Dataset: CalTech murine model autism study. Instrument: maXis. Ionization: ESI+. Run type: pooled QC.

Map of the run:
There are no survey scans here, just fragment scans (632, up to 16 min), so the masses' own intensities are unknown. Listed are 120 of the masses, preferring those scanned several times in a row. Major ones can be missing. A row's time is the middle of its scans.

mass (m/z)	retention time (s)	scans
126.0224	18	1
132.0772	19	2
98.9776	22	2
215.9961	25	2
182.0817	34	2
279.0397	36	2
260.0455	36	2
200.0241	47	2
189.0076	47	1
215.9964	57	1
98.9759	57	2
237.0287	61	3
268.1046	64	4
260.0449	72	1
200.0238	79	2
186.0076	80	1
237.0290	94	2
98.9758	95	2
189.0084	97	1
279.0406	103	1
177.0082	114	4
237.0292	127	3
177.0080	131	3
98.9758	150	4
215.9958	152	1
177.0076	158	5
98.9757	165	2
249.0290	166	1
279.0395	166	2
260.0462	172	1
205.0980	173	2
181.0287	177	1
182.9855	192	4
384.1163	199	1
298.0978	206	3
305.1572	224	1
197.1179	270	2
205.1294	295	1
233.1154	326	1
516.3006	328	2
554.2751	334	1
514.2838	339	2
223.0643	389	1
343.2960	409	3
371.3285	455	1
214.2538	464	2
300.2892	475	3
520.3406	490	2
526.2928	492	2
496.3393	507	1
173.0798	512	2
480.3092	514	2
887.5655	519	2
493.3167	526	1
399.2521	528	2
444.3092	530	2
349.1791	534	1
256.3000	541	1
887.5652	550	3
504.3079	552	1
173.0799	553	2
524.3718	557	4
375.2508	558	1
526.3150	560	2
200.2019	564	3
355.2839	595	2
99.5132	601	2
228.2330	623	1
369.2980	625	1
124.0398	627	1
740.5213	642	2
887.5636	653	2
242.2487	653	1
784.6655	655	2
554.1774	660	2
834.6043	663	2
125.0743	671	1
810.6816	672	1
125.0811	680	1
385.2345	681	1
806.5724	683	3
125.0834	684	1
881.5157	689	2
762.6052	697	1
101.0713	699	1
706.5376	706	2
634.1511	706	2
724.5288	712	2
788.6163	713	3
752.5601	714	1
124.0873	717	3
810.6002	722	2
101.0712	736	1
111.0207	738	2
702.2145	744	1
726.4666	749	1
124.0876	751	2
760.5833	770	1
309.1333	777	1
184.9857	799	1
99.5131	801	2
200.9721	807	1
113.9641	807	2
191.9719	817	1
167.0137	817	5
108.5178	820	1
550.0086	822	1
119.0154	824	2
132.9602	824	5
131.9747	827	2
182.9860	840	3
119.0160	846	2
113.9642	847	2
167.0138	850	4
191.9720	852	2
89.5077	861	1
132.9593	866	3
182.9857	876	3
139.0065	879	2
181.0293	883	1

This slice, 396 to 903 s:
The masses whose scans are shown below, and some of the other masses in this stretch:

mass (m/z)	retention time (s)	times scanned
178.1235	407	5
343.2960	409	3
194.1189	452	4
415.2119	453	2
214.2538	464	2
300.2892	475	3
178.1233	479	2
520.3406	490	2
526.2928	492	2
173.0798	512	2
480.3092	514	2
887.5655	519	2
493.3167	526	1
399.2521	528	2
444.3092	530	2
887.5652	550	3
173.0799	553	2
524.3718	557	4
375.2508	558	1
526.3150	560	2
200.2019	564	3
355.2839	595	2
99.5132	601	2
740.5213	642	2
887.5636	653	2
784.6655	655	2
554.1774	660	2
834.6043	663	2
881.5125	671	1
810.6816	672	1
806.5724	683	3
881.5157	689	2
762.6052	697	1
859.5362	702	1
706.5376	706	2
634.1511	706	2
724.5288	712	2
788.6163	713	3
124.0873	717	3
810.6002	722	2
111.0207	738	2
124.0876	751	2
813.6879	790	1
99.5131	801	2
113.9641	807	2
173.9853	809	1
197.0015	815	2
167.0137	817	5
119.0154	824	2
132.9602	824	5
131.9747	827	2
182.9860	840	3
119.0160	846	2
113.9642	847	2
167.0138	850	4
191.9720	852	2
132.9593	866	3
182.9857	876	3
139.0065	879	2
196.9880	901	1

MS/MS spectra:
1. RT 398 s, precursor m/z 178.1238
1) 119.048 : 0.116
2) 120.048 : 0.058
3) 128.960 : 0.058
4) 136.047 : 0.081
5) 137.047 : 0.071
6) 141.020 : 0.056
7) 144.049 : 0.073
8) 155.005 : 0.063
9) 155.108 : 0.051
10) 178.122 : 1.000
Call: Best ion formula, uncertain: C11H16NO+. A better scan would help confirm this.

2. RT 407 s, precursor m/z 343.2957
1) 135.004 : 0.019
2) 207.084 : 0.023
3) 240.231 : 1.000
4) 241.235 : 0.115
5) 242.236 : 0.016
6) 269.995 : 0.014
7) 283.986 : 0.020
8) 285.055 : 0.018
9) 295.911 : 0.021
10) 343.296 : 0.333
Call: Best ion formula, uncertain: C19H39N2O3+. Confidence 0.88. Likely class: Carboxylic acids and derivatives.
Peaks:
  m/z 343.296 C19H39N2O3+ (precursor)
  m/z 240.231 C15H30NO+

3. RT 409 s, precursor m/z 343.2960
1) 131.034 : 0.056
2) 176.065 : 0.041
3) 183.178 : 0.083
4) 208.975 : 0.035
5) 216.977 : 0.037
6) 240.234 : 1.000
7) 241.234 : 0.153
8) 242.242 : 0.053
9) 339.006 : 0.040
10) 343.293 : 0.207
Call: Best ion formula, uncertain: C19H39N2O3+. A better scan would help confirm this. Confidence 0.86.
Peaks:
  m/z 343.293 C19H39N2O3+ (precursor)
  m/z 240.234 C15H30NO+

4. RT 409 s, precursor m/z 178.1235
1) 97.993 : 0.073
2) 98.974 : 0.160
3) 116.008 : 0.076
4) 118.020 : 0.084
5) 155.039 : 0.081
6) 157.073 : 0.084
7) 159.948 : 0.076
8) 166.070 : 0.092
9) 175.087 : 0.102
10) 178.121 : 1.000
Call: Best ion formula, uncertain: C11H16NO+. A better scan would help confirm this.

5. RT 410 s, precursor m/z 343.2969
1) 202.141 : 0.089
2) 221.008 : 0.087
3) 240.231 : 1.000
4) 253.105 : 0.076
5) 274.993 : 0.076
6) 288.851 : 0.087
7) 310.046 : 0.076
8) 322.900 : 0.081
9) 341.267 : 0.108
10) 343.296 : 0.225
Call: Best ion formula, uncertain: C19H39N2O3+. Confidence 0.88. Likely class: Carboxylic acids and derivatives.
Peaks:
  m/z 343.296 C19H39N2O3+ (precursor)
  m/z 240.231 C15H30NO+

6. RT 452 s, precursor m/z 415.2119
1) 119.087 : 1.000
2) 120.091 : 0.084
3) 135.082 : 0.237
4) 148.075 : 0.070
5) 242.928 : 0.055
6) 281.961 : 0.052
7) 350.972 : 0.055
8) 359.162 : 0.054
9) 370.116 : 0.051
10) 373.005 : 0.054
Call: Ion C24H31O6+, likely [M+H]+ of C24H30O6; structure open.

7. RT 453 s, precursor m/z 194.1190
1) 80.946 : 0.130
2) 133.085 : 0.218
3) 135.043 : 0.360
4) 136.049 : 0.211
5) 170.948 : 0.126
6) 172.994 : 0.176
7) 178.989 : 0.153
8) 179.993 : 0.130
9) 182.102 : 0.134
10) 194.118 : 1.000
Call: Ion formula C11H16NO2+; adduct and structure open. A better scan would help confirm this. Much of the strong signal is not assigned to this ion.

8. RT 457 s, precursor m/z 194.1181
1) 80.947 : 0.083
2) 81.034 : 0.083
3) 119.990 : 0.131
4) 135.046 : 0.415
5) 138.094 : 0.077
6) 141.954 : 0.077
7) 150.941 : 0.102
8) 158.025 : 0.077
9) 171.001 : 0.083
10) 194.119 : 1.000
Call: Ion formula C11H16NO2+; adduct and structure open. A better scan would help confirm this.

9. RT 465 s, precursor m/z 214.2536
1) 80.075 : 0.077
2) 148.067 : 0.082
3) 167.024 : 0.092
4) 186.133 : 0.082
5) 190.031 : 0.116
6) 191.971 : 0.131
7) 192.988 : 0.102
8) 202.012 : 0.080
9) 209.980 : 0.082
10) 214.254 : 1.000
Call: Best ion formula, uncertain: C14H32N+. A better scan would help confirm this.

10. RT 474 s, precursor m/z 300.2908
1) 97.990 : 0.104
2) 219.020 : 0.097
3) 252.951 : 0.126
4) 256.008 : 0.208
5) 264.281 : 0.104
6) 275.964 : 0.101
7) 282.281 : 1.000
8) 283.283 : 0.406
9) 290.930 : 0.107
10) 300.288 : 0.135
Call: Ion formula C18H38NO2+; adduct and structure open.

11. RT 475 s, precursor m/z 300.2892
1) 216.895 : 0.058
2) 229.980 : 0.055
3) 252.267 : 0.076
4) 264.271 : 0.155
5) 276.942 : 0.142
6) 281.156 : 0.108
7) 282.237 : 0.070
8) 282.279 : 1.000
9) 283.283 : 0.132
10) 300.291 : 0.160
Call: Ion C18H38NO2+, likely [M+H]+ of C18H37NO2; structure open. Confidence 0.81.
Peaks:
  m/z 300.291 C18H38NO2+ (precursor)
  m/z 282.279 C18H36NO+
  m/z 252.267 C17H34N+

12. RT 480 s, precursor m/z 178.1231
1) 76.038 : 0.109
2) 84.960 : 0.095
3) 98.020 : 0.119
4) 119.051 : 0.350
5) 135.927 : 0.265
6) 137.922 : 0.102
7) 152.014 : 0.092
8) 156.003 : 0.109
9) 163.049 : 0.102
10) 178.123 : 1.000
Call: Ion formula C11H16NO+; adduct and structure open. A better scan would help confirm this. Much of the strong signal is not assigned to this ion.

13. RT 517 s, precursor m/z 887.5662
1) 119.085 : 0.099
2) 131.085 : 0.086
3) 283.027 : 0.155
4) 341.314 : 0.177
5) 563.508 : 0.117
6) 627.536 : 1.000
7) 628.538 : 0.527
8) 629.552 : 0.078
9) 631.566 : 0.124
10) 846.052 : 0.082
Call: Likely the lipid PI 38:4 (C47H83O13P, [M+H]+). Confidence 0.77.
Peaks:
  m/z 631.566 C41H75O4+
  m/z 629.552 C41H73O4+
  m/z 627.536 C41H71O4+
  m/z 131.085 C10H11+
  m/z 119.085 C9H11+

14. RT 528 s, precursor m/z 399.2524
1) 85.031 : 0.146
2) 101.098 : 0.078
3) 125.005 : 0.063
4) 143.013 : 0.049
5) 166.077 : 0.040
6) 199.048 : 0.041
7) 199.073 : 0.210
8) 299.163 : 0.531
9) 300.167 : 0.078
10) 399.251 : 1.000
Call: [M+H]+ of C18H39O7P; best candidate, uncertain: Tri(butoxyethyl)phosphate, CCCCOCCOP(=O)(OCCOCCCC)OCCOCCCC. Confidence 0.56. Likely class: Organic phosphoric acids and derivatives.
Peaks:
  m/z 399.251 C18H40O7P+ (precursor)
  m/z 299.163 C12H28O6P+
Possible structures for C18H39O7P [M+H]+ (probability):
  Tri(butoxyethyl)phosphate, CCCCOCCOP(=O)(OCCOCCCC)OCCOCCCC: 0.68
  tris[1-(2-methylpropoxy)ethyl] phosphate, CC(C)COC(C)OP(=O)(OC(C)OCC(C)C)OC(C)OCC(C)C: 0.07
  tris(1-propoxypropyl) phosphate, CCCOC(CC)OP(=O)(OC(CC)OCCC)OC(CC)OCCC: 0.03
  other: 0.22

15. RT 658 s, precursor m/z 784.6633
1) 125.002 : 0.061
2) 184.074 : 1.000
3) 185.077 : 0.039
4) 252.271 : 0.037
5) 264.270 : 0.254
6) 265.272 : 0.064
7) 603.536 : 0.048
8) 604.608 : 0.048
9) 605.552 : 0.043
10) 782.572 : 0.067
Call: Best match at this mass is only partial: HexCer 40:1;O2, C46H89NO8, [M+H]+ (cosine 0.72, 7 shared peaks).

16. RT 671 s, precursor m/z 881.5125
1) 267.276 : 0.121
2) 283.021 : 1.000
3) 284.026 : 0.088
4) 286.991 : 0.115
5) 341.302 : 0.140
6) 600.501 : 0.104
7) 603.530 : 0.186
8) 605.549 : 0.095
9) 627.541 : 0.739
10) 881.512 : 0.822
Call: Likely the lipid PI 36:4 (C45H79O13P, [M+Na]+). Confidence 0.74.
Peaks:
  m/z 881.512 C45H79NaO13P+ (precursor)
  m/z 341.302 C21H41O3+

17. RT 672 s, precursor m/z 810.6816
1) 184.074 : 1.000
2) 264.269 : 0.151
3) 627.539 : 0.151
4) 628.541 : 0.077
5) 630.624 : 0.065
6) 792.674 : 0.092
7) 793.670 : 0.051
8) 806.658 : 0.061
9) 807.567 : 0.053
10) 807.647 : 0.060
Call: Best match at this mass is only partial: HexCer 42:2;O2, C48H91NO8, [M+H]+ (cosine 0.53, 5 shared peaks).

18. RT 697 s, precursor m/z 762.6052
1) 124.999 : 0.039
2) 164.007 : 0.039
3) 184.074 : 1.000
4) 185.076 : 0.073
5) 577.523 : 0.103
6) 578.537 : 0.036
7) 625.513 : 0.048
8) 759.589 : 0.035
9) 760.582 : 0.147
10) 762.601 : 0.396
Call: Likely the lipid PC 34:0 (C42H84NO8P, [M+H]+). Confidence 0.86.

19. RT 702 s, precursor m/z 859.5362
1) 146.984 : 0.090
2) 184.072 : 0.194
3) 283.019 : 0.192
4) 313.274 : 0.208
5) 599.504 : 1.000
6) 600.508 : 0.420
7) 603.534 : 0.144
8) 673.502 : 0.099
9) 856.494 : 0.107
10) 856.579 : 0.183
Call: Ion C45H80O13P+, likely [M+H]+ of C45H79O13P; structure open. Confidence 0.74.
Peaks:
  m/z 603.534 C39H71O4+
  m/z 599.504 C39H67O4+
  m/z 313.274 C19H37O3+
  m/z 283.019 C8H12O9P+
  m/z 146.984 C4H4O4P+

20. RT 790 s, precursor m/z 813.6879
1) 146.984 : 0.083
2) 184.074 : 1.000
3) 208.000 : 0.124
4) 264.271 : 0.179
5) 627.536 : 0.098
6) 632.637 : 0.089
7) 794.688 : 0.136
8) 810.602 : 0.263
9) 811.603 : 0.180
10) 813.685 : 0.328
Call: Ion C47H94N2O6P+, likely [M+H]+ of C47H93N2O6P; structure open. Confidence 0.89. Likely class: Sphingolipids.
Peaks:
  m/z 813.685 C47H94N2O6P+ (precursor)
  m/z 208.000 C5H7NO6P+
  m/z 146.984 C4H4O4P+

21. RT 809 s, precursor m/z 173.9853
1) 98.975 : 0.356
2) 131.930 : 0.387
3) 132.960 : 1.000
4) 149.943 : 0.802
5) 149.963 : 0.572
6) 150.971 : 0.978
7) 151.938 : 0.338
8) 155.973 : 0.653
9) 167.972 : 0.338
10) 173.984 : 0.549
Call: Reads as inorganic or metal-containing ion. Confidence 0.80.

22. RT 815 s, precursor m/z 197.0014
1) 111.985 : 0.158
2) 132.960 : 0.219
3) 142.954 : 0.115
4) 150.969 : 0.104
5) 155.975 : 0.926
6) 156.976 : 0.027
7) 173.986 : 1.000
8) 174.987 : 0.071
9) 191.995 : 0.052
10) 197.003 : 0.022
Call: Reads as inorganic or metal-containing ion. Confidence 0.80.

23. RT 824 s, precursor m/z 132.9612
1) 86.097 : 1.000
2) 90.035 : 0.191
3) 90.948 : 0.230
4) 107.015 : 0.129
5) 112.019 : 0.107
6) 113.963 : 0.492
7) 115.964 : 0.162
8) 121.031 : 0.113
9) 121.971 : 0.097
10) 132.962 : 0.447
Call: Unknown.

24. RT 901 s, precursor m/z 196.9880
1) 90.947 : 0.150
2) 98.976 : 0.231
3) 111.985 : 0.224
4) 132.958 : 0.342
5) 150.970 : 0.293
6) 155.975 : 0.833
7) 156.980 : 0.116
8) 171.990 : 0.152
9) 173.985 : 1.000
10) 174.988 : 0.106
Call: Reads as inorganic or metal-containing ion. Confidence 0.80.

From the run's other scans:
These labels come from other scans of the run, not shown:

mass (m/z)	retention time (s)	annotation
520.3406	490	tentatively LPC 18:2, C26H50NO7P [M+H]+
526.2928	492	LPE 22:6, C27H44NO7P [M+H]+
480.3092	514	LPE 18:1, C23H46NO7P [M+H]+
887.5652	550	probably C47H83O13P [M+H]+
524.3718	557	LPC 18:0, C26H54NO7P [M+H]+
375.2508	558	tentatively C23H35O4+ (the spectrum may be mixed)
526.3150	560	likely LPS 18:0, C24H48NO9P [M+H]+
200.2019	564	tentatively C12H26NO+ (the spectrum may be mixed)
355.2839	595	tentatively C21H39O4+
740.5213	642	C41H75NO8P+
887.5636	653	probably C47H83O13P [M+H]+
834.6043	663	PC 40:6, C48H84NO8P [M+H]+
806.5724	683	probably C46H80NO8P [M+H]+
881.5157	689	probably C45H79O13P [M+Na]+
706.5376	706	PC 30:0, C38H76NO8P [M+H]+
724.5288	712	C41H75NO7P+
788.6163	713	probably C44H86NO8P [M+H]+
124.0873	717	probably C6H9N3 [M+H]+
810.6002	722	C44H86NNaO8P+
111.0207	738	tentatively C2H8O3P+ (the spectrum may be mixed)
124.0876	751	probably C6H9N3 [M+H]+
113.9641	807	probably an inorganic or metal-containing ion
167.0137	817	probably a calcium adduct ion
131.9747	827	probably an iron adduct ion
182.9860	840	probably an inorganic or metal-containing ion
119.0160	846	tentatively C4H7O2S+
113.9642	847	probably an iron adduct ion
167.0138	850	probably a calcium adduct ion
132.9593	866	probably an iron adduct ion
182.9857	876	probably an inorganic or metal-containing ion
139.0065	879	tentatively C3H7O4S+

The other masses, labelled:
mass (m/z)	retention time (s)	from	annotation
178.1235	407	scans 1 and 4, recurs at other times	tentatively C11H16NO+ (perhaps background, or a peak's tail)
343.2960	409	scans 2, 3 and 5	tentatively C19H39N2O3+
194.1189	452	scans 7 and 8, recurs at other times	probably C11H16NO2+ (the spectrum may be mixed) (perhaps background, or a peak's tail)
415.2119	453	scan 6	probably C24H30O6 [M+H]+
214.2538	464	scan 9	tentatively C14H32N+
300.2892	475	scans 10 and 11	probably C18H37NO2 [M+H]+
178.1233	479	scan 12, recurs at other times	probably C11H16NO+ (the spectrum may be mixed) (perhaps background, or a peak's tail)
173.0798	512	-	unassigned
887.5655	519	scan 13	likely PI 38:4, C47H83O13P [M+H]+
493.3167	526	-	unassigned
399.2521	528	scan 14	tentatively Tri(butoxyethyl)phosphate, C18H39O7P [M+H]+, usually a lab contaminant
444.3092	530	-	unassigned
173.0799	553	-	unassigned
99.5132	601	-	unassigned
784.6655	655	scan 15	unassigned
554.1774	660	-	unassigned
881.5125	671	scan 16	likely PI 36:4, C45H79O13P [M+Na]+
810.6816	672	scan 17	unassigned
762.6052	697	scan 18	likely PC 34:0, C42H84NO8P [M+H]+
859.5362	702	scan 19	probably C45H79O13P [M+H]+
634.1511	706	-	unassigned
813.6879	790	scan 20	probably C47H93N2O6P [M+H]+
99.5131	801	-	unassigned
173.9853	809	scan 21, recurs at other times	probably an inorganic or metal-containing ion (perhaps background, or a peak's tail)
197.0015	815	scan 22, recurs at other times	probably an inorganic or metal-containing ion (perhaps background, or a peak's tail)
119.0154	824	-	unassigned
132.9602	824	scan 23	unassigned
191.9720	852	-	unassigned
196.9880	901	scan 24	probably an inorganic or metal-containing ion